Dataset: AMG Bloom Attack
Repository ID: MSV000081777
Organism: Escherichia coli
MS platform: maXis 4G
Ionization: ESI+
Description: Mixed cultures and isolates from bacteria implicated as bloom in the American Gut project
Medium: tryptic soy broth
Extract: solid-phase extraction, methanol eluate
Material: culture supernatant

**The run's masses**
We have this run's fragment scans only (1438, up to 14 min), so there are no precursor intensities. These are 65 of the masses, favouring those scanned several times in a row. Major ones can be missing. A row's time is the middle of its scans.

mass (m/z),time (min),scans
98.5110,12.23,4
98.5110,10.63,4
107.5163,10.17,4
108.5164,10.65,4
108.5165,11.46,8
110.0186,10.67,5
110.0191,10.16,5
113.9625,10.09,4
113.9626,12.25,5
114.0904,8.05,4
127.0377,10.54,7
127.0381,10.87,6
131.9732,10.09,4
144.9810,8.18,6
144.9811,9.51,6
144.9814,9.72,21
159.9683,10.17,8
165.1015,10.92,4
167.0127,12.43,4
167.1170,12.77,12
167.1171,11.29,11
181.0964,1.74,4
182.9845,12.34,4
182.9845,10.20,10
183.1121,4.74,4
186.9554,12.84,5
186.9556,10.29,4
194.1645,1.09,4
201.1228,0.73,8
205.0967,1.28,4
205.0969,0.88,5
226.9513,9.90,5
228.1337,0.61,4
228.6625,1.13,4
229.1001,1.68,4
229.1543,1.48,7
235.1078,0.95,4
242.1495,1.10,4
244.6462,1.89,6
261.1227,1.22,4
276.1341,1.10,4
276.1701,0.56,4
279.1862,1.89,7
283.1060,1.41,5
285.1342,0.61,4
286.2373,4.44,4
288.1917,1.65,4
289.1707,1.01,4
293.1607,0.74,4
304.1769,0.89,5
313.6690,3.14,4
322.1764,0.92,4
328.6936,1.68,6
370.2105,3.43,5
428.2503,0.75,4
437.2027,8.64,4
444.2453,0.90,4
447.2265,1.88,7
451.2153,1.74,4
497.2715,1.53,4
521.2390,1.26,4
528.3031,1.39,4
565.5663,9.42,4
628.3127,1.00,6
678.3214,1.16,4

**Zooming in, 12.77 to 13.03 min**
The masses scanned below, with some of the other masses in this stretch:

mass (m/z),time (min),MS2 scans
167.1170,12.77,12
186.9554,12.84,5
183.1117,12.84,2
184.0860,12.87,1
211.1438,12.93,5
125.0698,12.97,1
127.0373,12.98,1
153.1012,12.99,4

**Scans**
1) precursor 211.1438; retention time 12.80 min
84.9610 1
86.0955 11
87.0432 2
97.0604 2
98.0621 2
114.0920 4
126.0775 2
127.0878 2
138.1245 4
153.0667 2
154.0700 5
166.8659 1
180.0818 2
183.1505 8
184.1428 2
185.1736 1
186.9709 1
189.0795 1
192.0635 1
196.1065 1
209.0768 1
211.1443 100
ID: Tentatively Cyclo(proline-leucine), CC(C)CC1NC(=O)C2CCCN2C1=O or a related isomer (C11H18N2O2, [M+H]+).

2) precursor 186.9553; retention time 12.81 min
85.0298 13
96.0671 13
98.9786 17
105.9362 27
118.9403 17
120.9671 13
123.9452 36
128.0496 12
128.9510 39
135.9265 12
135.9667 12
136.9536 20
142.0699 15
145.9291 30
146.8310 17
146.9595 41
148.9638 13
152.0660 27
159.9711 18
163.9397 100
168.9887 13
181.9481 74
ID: Reads as inorganic or metal-containing ion. A better scan would help confirm this.

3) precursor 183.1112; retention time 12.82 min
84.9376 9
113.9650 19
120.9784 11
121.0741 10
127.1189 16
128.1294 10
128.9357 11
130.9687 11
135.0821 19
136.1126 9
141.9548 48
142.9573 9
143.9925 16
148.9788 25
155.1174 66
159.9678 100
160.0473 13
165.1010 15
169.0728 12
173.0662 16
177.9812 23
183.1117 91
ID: Ion formula probably C9H15N2O2+. A better scan would help confirm this. Much of the strong signal is not assigned to this ion.

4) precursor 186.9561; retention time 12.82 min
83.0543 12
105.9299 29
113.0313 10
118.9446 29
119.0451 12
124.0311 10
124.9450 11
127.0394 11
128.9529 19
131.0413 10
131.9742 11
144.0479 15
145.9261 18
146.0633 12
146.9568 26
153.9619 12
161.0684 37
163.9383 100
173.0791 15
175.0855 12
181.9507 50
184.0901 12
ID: Reads as inorganic or metal-containing ion. A better scan would help confirm this.

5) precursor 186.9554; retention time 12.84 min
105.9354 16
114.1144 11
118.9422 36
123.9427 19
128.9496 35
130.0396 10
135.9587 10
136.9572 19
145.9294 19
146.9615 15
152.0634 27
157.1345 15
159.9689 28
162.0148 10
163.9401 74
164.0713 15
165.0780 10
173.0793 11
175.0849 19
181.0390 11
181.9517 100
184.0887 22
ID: Reads as inorganic or metal-containing ion. A better scan would help confirm this.

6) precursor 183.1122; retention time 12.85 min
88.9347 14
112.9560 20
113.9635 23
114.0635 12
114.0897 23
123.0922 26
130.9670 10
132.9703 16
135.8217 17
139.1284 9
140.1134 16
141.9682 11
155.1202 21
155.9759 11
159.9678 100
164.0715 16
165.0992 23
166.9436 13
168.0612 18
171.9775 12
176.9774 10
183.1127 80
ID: Ion formula probably C9H15N2O2+. A better scan would help confirm this. Much of the strong signal is not assigned to this ion.

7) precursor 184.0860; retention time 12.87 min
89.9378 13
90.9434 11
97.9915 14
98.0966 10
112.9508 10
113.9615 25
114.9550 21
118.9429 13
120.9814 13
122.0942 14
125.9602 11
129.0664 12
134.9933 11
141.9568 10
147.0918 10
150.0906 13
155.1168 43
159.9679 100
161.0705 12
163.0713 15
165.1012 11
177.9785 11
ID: Reads as inorganic or metal-containing ion. A better scan would help confirm this.

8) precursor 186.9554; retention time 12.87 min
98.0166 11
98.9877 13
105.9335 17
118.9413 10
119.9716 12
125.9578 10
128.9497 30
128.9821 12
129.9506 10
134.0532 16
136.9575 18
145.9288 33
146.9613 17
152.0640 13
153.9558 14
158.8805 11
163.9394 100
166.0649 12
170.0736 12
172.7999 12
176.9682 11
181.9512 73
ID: Reads as inorganic or metal-containing ion. A better scan would help confirm this.

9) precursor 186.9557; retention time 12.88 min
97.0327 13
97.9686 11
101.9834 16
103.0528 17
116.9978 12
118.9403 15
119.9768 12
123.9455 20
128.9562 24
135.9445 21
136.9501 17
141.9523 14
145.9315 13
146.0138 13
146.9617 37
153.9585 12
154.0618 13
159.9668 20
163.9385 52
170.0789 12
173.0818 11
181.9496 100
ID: Reads as inorganic or metal-containing ion. A better scan would help confirm this.

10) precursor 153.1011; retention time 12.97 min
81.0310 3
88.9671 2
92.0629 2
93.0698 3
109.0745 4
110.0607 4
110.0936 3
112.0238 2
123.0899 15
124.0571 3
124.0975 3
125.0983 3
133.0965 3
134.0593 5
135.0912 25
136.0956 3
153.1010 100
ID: Ion C8H13N2O+, likely [M+H]+ of C8H12N2O; structure open. A better scan would help confirm this.
Peak assignments: 93.0698 = C7H9+ loss of CH4N2O | 109.0745 = C6H9N2+ loss of C2H4O | 110.0607 = C6H8NO+ loss of C2H5N | 123.0899 = C7H11N2+ loss of CH2O | 135.0912 = C8H11N2+ loss of H2O | 153.1010 = C8H13N2O+ precursor

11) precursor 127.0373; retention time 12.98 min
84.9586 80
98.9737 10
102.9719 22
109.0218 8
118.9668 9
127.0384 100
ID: Reads as inorganic or metal-containing ion. A better scan would help confirm this.

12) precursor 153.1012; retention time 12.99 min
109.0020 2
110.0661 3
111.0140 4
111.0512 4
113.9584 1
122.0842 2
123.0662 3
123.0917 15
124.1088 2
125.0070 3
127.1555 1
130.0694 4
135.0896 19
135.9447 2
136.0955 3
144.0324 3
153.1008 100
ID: Ion C8H13N2O+, likely [M+H]+ of C8H12N2O; structure open. A better scan would help confirm this.
Peak assignments: 123.0917 = C7H11N2+ loss of CH2O | 135.0896 = C8H11N2+ loss of H2O | 153.1008 = C8H13N2O+ precursor

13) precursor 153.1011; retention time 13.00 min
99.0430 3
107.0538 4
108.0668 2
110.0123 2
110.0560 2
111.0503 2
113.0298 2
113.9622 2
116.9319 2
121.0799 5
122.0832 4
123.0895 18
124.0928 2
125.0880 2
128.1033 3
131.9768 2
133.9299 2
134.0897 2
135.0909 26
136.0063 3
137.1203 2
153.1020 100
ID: Ion C8H13N2O+, likely [M+H]+ of C8H12N2O; structure open. A better scan would help confirm this.
Chance of each structure for C8H12N2O [M+H]+: CCc1cnc(CCO)cn1 (in silico) (4%) | Cc1cnc(CCO)c(C)n1 (in silico) (4%) | CCc1cncc(CCO)n1 (in silico) (4%) | not listed (88%)
Peak assignments: 123.0895 = C7H11N2+ loss of CH2O | 135.0909 = C8H11N2+ loss of H2O | 153.1020 = C8H13N2O+ precursor

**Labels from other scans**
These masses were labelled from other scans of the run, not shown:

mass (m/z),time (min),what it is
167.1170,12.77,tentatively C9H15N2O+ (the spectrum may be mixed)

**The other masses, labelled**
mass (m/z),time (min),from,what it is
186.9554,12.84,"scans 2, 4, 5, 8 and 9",probably an inorganic or metal-containing ion
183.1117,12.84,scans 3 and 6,tentatively C9H15N2O2+ (the spectrum may be mixed)
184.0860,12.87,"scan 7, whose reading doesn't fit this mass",not assigned
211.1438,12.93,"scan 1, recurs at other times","tentatively Cyclo(proline-leucine) or an isomer, C11H18N2O2 [M+H]+ (perhaps background, or a peak's tail)"
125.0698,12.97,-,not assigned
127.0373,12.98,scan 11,probably an inorganic or metal-containing ion
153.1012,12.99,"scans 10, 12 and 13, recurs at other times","probably C8H12N2O [M+H]+ (perhaps background, or a peak's tail)"